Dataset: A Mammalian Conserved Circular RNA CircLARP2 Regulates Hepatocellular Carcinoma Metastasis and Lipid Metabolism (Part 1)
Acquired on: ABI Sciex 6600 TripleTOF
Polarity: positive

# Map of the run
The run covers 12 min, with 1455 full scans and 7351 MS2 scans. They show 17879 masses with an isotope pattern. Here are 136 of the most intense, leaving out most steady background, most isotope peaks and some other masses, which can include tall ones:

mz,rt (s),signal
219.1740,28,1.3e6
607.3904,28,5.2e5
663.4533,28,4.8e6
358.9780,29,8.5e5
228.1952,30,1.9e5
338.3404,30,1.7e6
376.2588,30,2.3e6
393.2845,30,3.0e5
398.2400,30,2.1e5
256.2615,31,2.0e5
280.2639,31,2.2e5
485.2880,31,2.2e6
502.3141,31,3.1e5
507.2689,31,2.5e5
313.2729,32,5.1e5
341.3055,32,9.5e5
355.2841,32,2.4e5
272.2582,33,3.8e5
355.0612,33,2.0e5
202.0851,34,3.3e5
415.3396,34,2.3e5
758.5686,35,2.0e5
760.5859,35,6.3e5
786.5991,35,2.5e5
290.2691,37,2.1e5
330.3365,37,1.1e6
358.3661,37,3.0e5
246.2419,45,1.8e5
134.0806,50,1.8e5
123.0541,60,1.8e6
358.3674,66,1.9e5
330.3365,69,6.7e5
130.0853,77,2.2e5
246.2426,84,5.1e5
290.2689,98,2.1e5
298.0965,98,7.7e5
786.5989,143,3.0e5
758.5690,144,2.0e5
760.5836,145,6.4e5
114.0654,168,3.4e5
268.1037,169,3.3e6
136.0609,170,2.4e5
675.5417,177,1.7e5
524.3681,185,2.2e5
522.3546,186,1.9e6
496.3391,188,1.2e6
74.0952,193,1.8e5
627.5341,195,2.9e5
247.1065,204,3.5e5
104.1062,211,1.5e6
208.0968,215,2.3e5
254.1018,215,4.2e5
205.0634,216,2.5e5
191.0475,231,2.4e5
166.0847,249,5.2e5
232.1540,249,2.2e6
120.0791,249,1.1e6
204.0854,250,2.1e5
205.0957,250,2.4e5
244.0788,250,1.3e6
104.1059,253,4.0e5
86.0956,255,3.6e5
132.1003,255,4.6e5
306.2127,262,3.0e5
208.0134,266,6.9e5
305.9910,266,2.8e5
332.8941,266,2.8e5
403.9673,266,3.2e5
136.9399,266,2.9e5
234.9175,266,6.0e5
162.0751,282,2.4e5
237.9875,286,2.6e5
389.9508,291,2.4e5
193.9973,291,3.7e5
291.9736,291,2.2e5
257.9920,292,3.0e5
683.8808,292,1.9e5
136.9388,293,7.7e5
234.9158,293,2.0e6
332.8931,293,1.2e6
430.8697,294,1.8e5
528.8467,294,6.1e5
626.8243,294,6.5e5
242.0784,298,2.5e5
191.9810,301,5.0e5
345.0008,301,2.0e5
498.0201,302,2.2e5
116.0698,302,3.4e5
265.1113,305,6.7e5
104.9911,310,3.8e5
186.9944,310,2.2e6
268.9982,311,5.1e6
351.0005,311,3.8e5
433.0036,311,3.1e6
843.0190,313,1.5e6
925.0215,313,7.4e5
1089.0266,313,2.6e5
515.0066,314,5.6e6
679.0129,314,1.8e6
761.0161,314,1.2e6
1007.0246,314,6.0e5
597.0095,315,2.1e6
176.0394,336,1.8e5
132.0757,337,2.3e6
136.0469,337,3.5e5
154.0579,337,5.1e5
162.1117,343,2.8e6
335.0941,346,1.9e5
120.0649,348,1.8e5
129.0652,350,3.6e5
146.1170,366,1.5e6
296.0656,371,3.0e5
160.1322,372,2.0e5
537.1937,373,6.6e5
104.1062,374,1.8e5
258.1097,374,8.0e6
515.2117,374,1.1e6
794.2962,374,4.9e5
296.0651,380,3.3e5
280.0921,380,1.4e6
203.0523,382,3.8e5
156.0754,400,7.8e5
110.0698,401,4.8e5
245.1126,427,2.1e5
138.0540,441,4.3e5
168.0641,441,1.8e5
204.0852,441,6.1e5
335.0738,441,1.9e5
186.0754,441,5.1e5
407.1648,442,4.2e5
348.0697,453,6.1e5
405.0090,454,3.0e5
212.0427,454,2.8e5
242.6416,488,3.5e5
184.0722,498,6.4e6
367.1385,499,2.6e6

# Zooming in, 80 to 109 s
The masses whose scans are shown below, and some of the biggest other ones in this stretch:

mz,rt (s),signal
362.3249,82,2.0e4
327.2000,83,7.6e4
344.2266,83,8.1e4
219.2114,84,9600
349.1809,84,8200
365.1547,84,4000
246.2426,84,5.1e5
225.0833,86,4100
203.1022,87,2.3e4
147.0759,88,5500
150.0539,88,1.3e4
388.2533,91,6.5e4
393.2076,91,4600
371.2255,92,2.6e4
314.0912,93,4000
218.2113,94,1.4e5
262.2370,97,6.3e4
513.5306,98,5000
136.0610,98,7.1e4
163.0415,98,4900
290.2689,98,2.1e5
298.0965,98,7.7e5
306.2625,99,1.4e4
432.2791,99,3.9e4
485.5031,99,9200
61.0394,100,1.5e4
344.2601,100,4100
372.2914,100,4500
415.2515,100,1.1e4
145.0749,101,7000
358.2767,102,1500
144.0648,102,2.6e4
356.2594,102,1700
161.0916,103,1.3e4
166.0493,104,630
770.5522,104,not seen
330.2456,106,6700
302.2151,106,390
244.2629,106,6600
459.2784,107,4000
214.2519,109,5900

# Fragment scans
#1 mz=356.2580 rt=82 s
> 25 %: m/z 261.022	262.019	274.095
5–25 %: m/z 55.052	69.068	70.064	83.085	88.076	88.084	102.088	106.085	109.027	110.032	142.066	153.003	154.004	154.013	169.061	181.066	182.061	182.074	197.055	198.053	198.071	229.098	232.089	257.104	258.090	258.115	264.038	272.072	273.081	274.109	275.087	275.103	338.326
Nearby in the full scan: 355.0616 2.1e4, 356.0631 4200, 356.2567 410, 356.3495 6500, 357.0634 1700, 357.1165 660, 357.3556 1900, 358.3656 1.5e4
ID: Small ions: 142.066 C10H8N+, 106.085 C4H12NO2+, 88.076 C4H10NO+, 83.085 C6H11+, 70.064 C4H8N+. Possible markers: 70.064 (proline immonium). The spectrum may be mixed.

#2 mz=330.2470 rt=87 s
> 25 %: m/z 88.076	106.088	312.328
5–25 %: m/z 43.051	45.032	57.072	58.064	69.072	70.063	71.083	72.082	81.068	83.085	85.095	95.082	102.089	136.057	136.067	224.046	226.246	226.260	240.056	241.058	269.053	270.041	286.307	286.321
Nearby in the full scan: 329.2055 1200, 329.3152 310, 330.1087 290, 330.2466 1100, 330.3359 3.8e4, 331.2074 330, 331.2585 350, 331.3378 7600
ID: Small ions: 88.076 C4H10NO+, 83.085 C6H11+, 72.082 C4H10N+, 58.064 C3H8N+, 45.032 C2H5O+. The spectrum may be mixed.

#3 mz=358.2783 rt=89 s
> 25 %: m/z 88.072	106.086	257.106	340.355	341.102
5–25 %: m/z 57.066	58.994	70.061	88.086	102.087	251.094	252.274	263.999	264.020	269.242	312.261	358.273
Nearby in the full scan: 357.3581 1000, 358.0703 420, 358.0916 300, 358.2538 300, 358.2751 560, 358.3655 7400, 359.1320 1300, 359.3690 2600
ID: Small ions: 106.086 C4H12NO2+, 88.086 C3H10N3+. The spectrum may be mixed.

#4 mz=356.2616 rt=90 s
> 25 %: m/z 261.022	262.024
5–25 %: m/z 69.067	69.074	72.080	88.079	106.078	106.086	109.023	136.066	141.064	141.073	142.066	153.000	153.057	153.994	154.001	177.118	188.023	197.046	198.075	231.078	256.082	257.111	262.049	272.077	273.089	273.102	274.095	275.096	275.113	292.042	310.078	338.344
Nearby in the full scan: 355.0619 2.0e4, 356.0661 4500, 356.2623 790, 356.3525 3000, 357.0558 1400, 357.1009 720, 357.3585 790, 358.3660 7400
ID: Small ions: 142.066 C10H8N+, 106.086 C4H12NO2+, 72.080 C4H10N+. The spectrum may be mixed.

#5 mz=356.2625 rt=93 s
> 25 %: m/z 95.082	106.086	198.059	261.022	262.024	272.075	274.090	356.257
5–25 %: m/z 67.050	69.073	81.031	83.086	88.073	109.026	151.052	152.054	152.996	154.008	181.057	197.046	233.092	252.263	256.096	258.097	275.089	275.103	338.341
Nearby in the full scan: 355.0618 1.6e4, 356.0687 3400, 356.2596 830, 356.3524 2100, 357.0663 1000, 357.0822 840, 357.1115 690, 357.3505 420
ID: Small ions: 106.086 C4H12NO2+, 83.086 C6H11+. The spectrum may be mixed.

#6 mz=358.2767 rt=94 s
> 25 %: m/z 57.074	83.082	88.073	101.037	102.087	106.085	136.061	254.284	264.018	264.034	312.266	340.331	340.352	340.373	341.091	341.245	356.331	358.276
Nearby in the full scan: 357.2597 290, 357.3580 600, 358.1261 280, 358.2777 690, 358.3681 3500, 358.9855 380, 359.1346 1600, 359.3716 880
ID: Best ion formula, uncertain: C20H40NO2S+. The call may need more than this one scan. The spectrum may be mixed.

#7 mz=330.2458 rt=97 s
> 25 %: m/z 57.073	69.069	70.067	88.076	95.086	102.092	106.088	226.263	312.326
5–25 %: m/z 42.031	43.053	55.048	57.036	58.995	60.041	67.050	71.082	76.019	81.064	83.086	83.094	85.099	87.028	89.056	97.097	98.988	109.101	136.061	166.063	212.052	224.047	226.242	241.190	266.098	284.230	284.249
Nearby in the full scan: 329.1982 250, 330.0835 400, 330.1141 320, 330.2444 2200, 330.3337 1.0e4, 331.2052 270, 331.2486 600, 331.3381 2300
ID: Small ions: 102.092 C5H12NO+, 95.086 C7H11+, 88.076 C4H10NO+, 83.086 C6H11+, 69.069 C5H9+, 43.053 C3H7+. The spectrum may be mixed.

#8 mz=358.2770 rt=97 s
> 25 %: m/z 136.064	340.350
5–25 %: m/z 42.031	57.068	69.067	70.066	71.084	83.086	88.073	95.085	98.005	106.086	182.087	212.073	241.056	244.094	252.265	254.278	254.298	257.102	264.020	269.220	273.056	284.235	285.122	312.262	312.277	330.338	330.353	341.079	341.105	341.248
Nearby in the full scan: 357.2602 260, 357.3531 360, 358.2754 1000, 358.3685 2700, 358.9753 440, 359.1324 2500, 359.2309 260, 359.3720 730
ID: Small ions: 106.086 C4H12NO2+, 83.086 C6H11+, 71.084 C5H11+, 70.066 C4H8N+, 57.068 C4H9+. Possible markers: 70.066 (proline immonium). The spectrum may be mixed.

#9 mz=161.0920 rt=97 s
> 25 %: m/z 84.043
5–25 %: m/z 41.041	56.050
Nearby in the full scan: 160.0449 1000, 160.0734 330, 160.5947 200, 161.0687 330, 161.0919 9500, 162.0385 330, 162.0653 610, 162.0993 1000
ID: Likely formula C6H12N2O3 ([M+H]+, ion C6H13N2O3+). Estimated probability 0.95.
Assigned peaks: m/z 56.050 C3H6N+; m/z 84.043 C4H6NO+ loss of C2H7NO2
Possible structures for C6H12N2O3 [M+H]+ (probability): Methyl 2,5-diamino-5-oxopentanoate, COC(=O)C(N)CCC(N)=O, p=12%; something else, p=88%

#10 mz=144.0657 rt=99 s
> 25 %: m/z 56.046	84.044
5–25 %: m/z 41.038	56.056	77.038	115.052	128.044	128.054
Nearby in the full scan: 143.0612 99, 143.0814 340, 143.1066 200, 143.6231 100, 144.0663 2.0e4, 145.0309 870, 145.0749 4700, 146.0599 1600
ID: The ion is C6H10NO3+. This ion alone may not settle the call. Estimated probability 0.92.
Assigned peaks: m/z 41.038 C3H5+; m/z 84.044 C4H6NO+ loss of C2H4O2

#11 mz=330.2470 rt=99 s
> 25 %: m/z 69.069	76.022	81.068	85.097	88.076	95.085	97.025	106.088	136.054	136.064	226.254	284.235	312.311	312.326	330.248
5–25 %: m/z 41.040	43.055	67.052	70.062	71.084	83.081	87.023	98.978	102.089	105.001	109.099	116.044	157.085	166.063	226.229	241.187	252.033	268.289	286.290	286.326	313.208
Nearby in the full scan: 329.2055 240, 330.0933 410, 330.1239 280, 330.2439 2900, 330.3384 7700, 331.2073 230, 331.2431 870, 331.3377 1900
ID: Small ions: 88.076 C4H10NO+, 71.084 C5H11+, 69.069 C5H9+, 43.055 C3H7+, 41.040 C3H5+. The spectrum may be mixed.

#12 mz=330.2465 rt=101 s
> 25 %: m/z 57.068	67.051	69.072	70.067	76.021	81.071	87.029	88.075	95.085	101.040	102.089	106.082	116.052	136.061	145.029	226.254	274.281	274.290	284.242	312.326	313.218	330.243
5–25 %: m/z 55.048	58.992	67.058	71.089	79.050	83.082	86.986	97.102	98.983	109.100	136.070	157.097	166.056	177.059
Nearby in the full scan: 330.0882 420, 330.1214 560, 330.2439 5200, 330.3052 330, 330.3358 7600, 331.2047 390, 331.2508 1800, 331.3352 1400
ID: Neutral losses: NH3 to 313.218, CH2O2 to 284.242. Small ions: 97.102 C7H13+, 88.075 C4H10NO+, 81.071 C6H9+, 57.068 C4H9+. The spectrum may be mixed.

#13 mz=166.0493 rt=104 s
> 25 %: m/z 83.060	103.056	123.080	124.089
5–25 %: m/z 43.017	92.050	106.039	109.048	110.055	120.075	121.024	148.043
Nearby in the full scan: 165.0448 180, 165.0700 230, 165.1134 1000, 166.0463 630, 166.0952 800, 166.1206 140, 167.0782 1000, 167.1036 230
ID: Best ion formula, uncertain: C8H8NO3+. A better scan would help confirm this. Some main peaks are unassigned, so the spectrum may be mixed. The spectrum may be mixed.

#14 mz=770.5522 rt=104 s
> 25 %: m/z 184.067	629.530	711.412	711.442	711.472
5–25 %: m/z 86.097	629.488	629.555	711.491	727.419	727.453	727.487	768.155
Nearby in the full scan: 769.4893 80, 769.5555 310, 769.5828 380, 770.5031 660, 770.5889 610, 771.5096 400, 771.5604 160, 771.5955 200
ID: Neutral losses: C2H8NO4P to 629.530. Small ions: 86.097 C5H12N+.

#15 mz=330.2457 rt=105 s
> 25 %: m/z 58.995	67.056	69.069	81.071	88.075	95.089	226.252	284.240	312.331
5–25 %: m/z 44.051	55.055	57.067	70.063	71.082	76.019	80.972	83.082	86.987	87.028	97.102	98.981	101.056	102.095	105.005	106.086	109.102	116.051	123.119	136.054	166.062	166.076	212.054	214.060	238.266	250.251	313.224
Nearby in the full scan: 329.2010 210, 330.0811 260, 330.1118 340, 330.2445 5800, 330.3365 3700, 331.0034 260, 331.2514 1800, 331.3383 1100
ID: Neutral losses: CH2O2 to 284.240. Small ions: 109.102 C8H13+, 106.086 C4H12NO2+, 97.102 C7H13+, 88.075 C4H10NO+, 81.071 C6H9+, 69.069 C5H9+, 55.055 C4H7+. Ranked ion formulas (unconfirmed): C18H36NO2S+ 0.28.

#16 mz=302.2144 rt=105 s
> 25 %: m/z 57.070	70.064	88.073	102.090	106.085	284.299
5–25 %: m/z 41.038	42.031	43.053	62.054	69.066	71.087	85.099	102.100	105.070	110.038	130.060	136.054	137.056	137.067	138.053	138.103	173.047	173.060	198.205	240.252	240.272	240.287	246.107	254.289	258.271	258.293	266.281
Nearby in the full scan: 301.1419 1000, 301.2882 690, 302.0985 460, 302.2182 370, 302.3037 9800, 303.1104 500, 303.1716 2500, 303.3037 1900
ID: Small ions: 106.085 C4H12NO2+, 105.070 C8H9+, 71.087 C5H11+, 70.064 C4H8N+, 57.070 C4H9+, 43.053 C3H7+, 41.038 C3H5+. Possible markers: 70.064 (proline immonium).

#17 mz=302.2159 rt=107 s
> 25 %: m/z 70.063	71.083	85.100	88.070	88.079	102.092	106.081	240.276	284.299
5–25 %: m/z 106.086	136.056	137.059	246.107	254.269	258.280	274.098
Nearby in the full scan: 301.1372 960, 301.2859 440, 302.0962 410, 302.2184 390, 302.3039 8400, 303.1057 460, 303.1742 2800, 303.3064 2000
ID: Small ions: 106.086 C4H12NO2+, 102.092 C5H12NO+, 85.100 C6H13+. The spectrum may be mixed.

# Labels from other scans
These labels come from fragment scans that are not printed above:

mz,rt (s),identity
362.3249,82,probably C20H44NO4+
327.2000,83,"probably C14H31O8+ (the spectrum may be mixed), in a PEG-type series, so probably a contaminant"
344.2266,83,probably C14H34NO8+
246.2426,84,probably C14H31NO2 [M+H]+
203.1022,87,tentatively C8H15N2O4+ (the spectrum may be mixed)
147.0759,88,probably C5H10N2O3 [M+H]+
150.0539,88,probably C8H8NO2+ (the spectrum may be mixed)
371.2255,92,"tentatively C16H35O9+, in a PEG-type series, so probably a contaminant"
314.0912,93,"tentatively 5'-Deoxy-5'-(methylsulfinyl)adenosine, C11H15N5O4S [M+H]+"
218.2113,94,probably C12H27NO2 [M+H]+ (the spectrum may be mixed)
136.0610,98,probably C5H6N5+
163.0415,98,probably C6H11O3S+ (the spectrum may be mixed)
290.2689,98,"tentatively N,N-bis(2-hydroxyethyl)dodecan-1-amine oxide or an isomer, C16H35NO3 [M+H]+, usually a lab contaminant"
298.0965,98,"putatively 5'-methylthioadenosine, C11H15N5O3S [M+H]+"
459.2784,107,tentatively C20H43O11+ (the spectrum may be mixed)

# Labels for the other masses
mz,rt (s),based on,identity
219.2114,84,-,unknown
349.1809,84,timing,probably [M+Na]+ of the molecule that gives 344.2266 (C14H30O8)
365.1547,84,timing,probably [M+K]+ of the molecule that gives 344.2266 (C14H30O8)
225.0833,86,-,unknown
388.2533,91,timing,"probably [M+NH4]+ of the molecule that gives 371.2255 (tentatively C16H34O9), in a PEG-type series, so probably a contaminant"
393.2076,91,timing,"probably [M+Na]+ of the molecule that gives 371.2255 (tentatively C16H34O9), in a PEG-type series, so probably a contaminant"
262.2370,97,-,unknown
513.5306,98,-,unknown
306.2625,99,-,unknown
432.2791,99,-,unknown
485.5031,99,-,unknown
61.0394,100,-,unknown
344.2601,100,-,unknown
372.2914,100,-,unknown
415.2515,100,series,"likely a PEG-type polymer or detergent, in a series with steps of C2H4O"
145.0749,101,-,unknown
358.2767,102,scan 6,tentatively C20H40NO2S+ (the spectrum may be mixed)
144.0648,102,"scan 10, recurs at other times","probably C6H10NO3+ (perhaps background, or a peak's tail)"
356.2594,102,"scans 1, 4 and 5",unknown
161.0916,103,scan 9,probably C6H12N2O3 [M+H]+
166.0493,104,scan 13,tentatively C8H8NO3+ (the spectrum may be mixed)
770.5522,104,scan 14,unknown
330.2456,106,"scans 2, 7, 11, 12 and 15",unknown
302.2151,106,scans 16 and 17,unknown
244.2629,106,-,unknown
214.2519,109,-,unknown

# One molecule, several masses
- At 83 s, 3 masses probably come from one molecule, C14H30O8: 344.2266 [M+NH4]+, 349.1809 [M+Na]+ and 365.1547 [M+K]+.
- At 92 s, 3 masses probably come from one molecule, C16H34O9, in a PEG-type series, so probably a contaminant: 371.2255 [M+H]+, 393.2076 [M+Na]+ and 388.2533 [M+NH4]+.